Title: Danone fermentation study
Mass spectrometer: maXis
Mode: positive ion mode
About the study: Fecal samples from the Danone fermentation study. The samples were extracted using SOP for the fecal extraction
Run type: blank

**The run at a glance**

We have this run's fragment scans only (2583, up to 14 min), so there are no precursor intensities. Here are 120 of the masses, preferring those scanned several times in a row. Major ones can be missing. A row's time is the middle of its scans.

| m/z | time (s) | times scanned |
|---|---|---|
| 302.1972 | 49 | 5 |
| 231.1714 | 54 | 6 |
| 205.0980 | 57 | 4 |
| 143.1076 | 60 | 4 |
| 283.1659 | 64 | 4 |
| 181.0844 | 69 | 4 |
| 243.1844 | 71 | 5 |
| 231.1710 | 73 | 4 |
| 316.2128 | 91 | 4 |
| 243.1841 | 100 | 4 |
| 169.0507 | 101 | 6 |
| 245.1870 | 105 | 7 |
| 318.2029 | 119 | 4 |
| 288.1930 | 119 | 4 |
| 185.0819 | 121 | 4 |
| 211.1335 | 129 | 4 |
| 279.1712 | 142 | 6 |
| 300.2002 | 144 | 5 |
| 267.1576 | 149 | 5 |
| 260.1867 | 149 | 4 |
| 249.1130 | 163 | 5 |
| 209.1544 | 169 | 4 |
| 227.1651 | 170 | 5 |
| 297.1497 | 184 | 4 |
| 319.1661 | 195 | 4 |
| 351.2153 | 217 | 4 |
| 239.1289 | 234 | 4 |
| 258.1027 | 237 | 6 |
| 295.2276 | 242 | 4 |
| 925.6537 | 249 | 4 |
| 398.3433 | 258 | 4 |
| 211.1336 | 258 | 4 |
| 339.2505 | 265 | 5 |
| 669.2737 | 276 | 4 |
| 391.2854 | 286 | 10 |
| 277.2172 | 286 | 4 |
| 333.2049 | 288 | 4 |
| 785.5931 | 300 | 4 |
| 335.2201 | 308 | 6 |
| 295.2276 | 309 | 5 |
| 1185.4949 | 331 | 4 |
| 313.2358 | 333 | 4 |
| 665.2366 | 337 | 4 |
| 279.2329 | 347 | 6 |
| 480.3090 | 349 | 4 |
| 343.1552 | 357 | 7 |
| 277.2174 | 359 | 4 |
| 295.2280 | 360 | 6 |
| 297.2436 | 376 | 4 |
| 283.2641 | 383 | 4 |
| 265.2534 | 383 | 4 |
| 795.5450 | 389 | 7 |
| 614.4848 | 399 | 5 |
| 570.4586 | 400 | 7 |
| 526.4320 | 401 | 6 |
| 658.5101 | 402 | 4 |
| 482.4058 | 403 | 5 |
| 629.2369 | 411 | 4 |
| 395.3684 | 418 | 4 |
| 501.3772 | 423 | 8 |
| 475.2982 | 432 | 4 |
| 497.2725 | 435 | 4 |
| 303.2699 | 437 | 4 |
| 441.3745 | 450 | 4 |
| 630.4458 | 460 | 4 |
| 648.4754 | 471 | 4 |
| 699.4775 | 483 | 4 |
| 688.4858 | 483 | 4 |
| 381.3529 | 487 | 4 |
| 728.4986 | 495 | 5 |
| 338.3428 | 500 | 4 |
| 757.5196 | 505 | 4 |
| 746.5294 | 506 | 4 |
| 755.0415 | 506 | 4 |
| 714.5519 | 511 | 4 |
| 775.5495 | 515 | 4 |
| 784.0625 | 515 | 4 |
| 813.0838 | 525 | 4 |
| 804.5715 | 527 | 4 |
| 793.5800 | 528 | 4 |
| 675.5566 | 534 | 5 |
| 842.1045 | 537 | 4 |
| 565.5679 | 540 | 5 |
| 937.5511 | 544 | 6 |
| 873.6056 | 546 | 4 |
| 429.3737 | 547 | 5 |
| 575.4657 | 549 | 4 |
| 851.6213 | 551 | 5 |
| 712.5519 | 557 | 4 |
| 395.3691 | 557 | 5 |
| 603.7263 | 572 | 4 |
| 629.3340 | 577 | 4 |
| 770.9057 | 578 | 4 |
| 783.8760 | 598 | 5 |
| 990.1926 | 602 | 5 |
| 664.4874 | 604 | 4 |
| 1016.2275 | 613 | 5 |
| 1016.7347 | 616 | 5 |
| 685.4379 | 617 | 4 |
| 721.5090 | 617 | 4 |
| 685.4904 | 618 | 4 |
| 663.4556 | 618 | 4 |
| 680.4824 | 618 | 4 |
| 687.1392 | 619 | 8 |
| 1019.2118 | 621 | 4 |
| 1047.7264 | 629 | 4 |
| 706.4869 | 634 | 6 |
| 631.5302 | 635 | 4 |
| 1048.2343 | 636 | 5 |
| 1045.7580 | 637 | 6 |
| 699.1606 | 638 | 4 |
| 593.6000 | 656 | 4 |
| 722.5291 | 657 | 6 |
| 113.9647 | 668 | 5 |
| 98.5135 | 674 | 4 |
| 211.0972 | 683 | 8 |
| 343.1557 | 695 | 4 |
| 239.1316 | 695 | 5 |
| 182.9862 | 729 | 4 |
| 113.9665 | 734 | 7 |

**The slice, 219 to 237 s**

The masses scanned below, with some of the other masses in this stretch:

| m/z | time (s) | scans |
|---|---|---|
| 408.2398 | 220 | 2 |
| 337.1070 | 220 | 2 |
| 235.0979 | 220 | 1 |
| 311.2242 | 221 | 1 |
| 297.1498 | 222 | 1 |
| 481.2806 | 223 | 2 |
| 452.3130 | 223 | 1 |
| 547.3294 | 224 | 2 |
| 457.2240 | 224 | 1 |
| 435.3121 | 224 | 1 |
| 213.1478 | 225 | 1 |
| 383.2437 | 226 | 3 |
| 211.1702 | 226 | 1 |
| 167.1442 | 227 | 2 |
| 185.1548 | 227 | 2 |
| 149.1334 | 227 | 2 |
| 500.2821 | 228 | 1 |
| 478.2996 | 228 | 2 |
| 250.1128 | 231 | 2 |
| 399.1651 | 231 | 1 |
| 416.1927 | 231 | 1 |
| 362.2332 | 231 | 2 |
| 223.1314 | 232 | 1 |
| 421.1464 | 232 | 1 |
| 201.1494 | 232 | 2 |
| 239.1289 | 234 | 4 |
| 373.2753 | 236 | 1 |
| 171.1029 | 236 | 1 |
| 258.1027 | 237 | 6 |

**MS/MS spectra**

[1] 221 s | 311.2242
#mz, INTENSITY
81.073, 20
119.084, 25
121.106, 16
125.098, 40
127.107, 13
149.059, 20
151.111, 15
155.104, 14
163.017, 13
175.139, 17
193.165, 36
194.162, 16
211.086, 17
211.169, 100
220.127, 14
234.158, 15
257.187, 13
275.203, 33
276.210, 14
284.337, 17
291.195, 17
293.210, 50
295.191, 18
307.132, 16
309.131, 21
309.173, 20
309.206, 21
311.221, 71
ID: Ion formula C18H31O4+; adduct and structure open. This scan alone may not settle the call.

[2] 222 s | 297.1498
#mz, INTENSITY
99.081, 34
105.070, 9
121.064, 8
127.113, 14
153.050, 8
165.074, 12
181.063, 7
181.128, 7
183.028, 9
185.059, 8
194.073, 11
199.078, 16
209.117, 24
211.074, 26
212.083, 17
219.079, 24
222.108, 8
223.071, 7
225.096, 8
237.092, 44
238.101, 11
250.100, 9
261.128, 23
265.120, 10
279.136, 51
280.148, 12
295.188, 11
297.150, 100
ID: Ion formula C19H21O3+; adduct and structure open.

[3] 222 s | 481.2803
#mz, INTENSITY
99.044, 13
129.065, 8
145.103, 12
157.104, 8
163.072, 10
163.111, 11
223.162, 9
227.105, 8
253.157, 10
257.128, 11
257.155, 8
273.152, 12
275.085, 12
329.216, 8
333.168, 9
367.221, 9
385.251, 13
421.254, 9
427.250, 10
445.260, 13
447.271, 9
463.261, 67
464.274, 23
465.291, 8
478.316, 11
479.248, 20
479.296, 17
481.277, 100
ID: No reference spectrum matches. No formula scored well. Losses from the precursor: 2 H2O to 445.260, 3 H2O to 427.250. Small ions: 145.103 C11H13+.

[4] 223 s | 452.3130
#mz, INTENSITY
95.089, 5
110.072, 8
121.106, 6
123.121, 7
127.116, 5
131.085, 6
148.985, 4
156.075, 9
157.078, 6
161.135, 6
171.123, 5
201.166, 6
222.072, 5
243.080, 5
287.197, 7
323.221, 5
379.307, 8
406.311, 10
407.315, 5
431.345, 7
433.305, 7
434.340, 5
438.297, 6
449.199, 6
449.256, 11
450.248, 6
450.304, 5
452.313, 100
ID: Ion formula C24H42N3O5+; adduct and structure open. This scan alone may not settle the call.

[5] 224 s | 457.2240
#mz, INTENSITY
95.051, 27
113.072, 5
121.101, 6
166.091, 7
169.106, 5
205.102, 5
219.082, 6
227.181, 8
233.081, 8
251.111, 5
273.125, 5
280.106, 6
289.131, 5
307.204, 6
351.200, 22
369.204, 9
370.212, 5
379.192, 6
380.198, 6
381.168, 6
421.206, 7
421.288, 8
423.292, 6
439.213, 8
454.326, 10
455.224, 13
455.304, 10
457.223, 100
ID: Tentative composition C26H33O7+.

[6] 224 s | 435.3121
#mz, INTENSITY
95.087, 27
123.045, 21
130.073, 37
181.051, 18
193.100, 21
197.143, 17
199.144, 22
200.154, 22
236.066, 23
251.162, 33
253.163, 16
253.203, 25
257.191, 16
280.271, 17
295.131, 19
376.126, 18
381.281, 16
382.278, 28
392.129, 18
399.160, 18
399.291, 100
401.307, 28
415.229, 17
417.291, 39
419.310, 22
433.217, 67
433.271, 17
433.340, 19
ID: Tentative composition C26H43O5+. This scan alone may not settle the call.

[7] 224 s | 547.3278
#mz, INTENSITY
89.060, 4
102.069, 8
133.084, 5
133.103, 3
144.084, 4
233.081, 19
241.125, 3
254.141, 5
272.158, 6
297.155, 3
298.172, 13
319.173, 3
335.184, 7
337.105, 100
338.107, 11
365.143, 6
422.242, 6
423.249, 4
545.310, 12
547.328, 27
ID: Tentative composition C32H43N4O4+. This scan alone may not settle the call.

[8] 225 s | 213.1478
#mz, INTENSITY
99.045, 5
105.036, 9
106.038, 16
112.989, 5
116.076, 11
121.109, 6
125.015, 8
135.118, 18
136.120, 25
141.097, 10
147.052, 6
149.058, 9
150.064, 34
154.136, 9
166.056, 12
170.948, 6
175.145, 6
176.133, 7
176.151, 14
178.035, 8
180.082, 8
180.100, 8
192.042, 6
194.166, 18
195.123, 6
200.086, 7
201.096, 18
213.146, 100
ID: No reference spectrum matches. No formula scored well. Small ions: 135.118 C10H15+.

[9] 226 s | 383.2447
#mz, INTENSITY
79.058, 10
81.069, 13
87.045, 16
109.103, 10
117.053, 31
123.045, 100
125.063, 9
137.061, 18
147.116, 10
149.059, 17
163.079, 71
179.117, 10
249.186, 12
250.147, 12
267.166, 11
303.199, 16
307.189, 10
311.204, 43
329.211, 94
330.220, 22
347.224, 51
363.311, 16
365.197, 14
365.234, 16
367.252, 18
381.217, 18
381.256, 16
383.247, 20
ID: Ion formula C21H35O6+; adduct and structure open. Estimated probability 0.91.
Peak assignments: m/z 81.069 C6H9+ | m/z 87.045 C4H7O2+ | m/z 109.103 C8H13+ | m/z 123.045 C7H7O2+ | m/z 137.061 C8H9O2+ | m/z 249.186 C16H25O2+ loss of C5H10O4 | m/z 303.199 C19H27O3+ | m/z 311.204 C21H27O2+ | m/z 329.211 C21H29O3+ loss of 3 H2O | m/z 330.220 C21H30O3+• | m/z 347.224 C21H31O4+ loss of 2 H2O | m/z 365.234 C21H33O5+ loss of H2O | m/z 383.247 precursor
Chance of each structure for C21H34O6 [M+H]+: 0.14 Sarcostin, CC(O)C1(O)CCC2(O)C3(O)CC=C4CC(O)CCC4(C)C3CC(O)C12C | 0.04 CC(O)C1CCC2(O)C3(O)CC=C4CC(O)CCC4(C)C3C(O)C(O)C12C | 0.04 CC(O)C1(O)CCC2(O)C3CC=C4CC(O)CCC4(C)C3C(O)C(O)C12C | 0.78 not listed

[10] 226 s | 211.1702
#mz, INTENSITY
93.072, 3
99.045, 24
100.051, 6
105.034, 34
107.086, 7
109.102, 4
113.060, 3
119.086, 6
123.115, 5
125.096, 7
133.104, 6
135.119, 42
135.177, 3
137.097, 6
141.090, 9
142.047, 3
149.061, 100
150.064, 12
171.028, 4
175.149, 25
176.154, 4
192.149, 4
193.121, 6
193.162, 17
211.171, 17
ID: Ion formula C13H23O2+; adduct and structure open. This scan alone may not settle the call. Some main peaks are unassigned, so the spectrum may be mixed.

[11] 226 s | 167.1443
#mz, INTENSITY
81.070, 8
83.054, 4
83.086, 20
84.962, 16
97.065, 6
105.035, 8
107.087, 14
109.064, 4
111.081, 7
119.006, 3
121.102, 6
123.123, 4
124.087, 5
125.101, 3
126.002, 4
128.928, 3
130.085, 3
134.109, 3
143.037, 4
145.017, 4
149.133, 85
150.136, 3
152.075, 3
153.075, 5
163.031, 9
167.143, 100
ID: C11H19O+; most likely C11H18O as [M+H]+. No structure assigned. Estimated probability 0.90.
Peak assignments: m/z 81.070 C6H9+ loss of C5H10O | m/z 83.086 C6H11+ loss of C5H8O | m/z 97.065 C6H9O+ loss of C5H10 | m/z 107.087 C8H11+ loss of C3H8O | m/z 111.081 C7H11O+ loss of C4H8 | m/z 121.102 C9H13+ loss of C2H6O | m/z 149.133 C11H17+ loss of H2O | m/z 167.143 precursor
Chance of each structure for C11H20O2 [M+H-H2O]+: 0.07 gamma-Undecalactone, CCCCCCCC1CCC(=O)O1 | 0.04 delta-Undecalactone, CCCCCCC1CCCC(=O)O1 | 0.89 not listed

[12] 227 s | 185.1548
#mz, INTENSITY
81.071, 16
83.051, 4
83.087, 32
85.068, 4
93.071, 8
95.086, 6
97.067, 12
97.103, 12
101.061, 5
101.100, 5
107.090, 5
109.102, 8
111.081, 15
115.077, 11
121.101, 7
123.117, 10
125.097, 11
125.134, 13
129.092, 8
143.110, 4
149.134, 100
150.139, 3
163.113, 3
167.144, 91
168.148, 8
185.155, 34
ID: [M+H]+ of C11H20O2; probably delta-Undecalactone, CCCCCCC1CCCC(=O)O1 or a near isomer. Estimated probability 0.90.
Peak assignments: m/z 81.071 C6H9+ loss of C5H12O2 | m/z 83.087 C6H11+ loss of C5H10O2 | m/z 93.071 C7H9+ | m/z 95.086 C7H11+ loss of C4H10O2 | m/z 101.061 C5H9O2+ loss of C6H12 | m/z 109.102 C8H13+ loss of C3H8O2 | m/z 111.081 C7H11O+ loss of C4H10O | m/z 115.077 C6H11O2+ loss of C5H10 | m/z 121.101 C9H13+ | m/z 123.117 C9H15+ loss of C2H6O2 | m/z 125.097 C8H13O+ loss of C3H8O | m/z 129.092 C7H13O2+ loss of C4H8 | m/z 149.134 C11H17+ loss of 2 H2O | m/z 167.144 C11H19O+ loss of H2O | m/z 185.155 precursor
Chance of each structure for C11H20O2 [M+H]+: 0.39 delta-Undecalactone, CCCCCCC1CCCC(=O)O1 | 0.07 CCCCCCC1(C)CCC(=O)O1 | 0.54 not listed

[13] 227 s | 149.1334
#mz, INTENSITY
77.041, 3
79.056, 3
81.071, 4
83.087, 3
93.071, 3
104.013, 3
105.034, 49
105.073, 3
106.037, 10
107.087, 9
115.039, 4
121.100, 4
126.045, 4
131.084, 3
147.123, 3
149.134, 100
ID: Appears at about the same time as scan 11, and together they fit one molecule, C11H18O, as [M+H]+ there and [M+H-H2O]+ here. So this ion is probably C11H17+.

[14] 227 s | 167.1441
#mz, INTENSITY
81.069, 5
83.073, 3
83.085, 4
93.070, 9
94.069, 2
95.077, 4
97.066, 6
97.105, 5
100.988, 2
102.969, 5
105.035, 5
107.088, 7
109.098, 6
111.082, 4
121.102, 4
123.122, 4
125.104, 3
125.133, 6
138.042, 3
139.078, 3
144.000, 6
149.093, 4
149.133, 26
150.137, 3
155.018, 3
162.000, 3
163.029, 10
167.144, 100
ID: Appears at about the same time as scan 12, and together they fit one molecule, C11H20O2, as [M+H]+ there and [M+H-H2O]+ here. The ion is then C11H19O+.

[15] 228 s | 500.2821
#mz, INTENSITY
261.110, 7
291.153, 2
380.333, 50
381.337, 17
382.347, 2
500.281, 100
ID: C27H43NNaO4S+; most likely C27H43NO4S as [M+Na]+. No structure assigned. Estimated probability 0.70.
Peak assignments: m/z 261.110 C13H18NaO4+ | m/z 380.333 C25H43NNa+ loss of C2O4S | m/z 500.281 precursor
Chance of each structure for C27H43NO4S [M+Na]+: 0.07 CC1CCC2C(C)C3C(CC4C5CC=C6CC(OS(=O)(=O)O)CCC6(C)C5CCC43C)N2C1 (in silico) | 0.04 CC1CCC2C(C)C3CCC4=C5CCC6CC(OS(=O)(=O)O)CCC6(C)C5CC4C3CN2C1 (in silico) | 0.89 not listed

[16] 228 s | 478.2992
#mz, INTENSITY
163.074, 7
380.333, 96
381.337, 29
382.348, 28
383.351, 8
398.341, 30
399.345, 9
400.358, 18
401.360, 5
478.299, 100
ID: Appears at about the same time as scan 15, and together they fit one molecule, C27H43NO4S, as [M+Na]+ there and [M+H]+ here. That would make the ion C27H44NO4S+.
Peak assignments: m/z 380.333 C27H42N+ loss of H2O4S | m/z 382.348 C27H44N+ loss of O4S | m/z 398.341 C27H44NO+ loss of SO3 | m/z 478.299 precursor

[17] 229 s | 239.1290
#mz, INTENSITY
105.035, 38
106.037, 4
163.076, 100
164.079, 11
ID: C13H19O4+; most likely C13H18O4 as [M+H]+. No structure assigned. Estimated probability 1.00. Likely class: Benzene and substituted derivatives.
Peak assignments: m/z 105.035 C7H5O+ loss of C6H14O3 | m/z 163.076 C10H11O2+ loss of C3H8O2

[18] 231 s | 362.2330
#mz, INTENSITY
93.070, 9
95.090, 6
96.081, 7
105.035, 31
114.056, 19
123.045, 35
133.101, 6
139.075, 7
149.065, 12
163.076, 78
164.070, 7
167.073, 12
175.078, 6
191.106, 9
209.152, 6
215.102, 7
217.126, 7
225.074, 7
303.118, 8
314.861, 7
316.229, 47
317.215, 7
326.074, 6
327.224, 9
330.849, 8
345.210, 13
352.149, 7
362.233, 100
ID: Ion formula C21H32NO4+; adduct and structure open. Estimated probability 0.94.
Peak assignments: m/z 93.070 C7H9+ | m/z 96.081 C6H10N+ | m/z 105.035 C7H5O+ | m/z 114.056 C5H8NO2+ | m/z 123.045 C7H7O2+ | m/z 133.101 C10H13+ | m/z 139.075 C8H11O2+ | m/z 163.076 C10H11O2+ loss of C11H21NO2 | m/z 167.073 C12H9N+• | m/z 316.229 C20H30NO2+ loss of CH2O2 | m/z 317.215 C20H29O3+ loss of CH3NO | m/z 345.210 C21H29O4+ loss of NH3 | m/z 362.233 precursor

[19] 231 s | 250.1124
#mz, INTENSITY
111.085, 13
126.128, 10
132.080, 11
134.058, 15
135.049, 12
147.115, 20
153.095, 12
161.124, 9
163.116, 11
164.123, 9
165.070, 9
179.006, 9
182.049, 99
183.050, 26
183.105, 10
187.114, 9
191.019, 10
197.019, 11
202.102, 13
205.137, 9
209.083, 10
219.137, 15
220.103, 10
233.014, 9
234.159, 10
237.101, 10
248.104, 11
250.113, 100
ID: Ion formula C11H16N5S+; adduct and structure open. This scan alone may not settle the call.

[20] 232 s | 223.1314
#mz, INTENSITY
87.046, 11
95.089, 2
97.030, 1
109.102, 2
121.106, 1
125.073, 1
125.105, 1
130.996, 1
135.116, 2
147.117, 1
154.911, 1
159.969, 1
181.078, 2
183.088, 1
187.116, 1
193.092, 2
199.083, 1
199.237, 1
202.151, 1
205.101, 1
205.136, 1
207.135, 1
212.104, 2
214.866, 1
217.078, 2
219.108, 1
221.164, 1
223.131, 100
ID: Tentative composition C11H20NaO3+. This ion alone may not settle the call.

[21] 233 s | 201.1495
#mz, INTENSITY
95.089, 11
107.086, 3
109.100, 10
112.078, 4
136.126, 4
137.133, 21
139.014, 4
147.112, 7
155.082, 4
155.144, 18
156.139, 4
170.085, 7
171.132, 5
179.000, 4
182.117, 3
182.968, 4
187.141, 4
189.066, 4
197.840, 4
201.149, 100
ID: Tentative composition C11H21O3+.

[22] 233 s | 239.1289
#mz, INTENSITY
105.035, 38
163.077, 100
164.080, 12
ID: C13H19O4+; most likely C13H18O4 as [M+H]+. No structure assigned. Estimated probability 1.00.
Peak assignments: m/z 105.035 C7H5O+ loss of C6H14O3 | m/z 163.077 C10H11O2+ loss of C3H8O2

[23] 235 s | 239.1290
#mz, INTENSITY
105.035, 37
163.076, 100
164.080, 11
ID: C13H19O4+; most likely C13H18O4 as [M+H]+. No structure assigned. Estimated probability 1.00.
Peak assignments: m/z 105.035 C7H5O+ loss of C6H14O3 | m/z 163.076 C10H11O2+ loss of C3H8O2

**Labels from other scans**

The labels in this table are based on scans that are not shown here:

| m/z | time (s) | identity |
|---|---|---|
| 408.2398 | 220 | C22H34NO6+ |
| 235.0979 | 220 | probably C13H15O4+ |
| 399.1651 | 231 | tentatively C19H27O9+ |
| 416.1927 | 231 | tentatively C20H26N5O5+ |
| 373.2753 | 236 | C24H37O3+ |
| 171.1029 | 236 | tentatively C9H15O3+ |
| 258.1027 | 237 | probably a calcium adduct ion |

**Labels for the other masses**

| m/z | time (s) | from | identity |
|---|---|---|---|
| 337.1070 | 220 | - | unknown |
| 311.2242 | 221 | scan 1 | probably C18H31O4+ |
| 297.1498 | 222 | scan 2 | probably C19H21O3+ |
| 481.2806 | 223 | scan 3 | unknown |
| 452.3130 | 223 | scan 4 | probably C24H42N3O5+ |
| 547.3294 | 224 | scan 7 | tentatively C32H43N4O4+ |
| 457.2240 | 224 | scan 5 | tentatively C26H33O7+ |
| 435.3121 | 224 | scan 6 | tentatively C26H43O5+ |
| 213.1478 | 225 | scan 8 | unknown |
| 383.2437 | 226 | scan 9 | C21H35O6+ |
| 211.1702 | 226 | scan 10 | probably C13H23O2+ (the spectrum may be mixed) |
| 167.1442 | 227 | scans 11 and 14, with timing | probably [M+H-H2O]+ of the molecule that gives 185.1548 (likely delta-Undecalactone or an isomer) |
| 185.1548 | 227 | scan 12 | likely delta-Undecalactone or an isomer, C11H20O2 [M+H]+ |
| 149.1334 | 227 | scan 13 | probably C11H17+ |
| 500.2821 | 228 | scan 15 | probably C27H43NO4S [M+Na]+ |
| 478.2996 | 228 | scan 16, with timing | probably [M+H]+ of the molecule that gives 500.2821 (C27H43NO4S) |
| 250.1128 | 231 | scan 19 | probably C11H16N5S+ |
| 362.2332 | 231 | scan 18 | C21H32NO4+ |
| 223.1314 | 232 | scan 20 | tentatively C11H20NaO3+ |
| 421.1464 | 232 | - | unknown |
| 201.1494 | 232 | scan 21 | tentatively C11H21O3+ |
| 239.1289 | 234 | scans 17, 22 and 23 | probably C13H18O4 [M+H]+ |

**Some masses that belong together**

- At 227 s, 2 masses probably come from one molecule, likely delta-Undecalactone or an isomer (C11H20O2): 185.1548 [M+H]+ and 167.1442 [M+H-H2O]+.
- At 228 s, 2 masses probably come from one molecule, C27H43NO4S: 500.2821 [M+Na]+ and 478.2996 [M+H]+.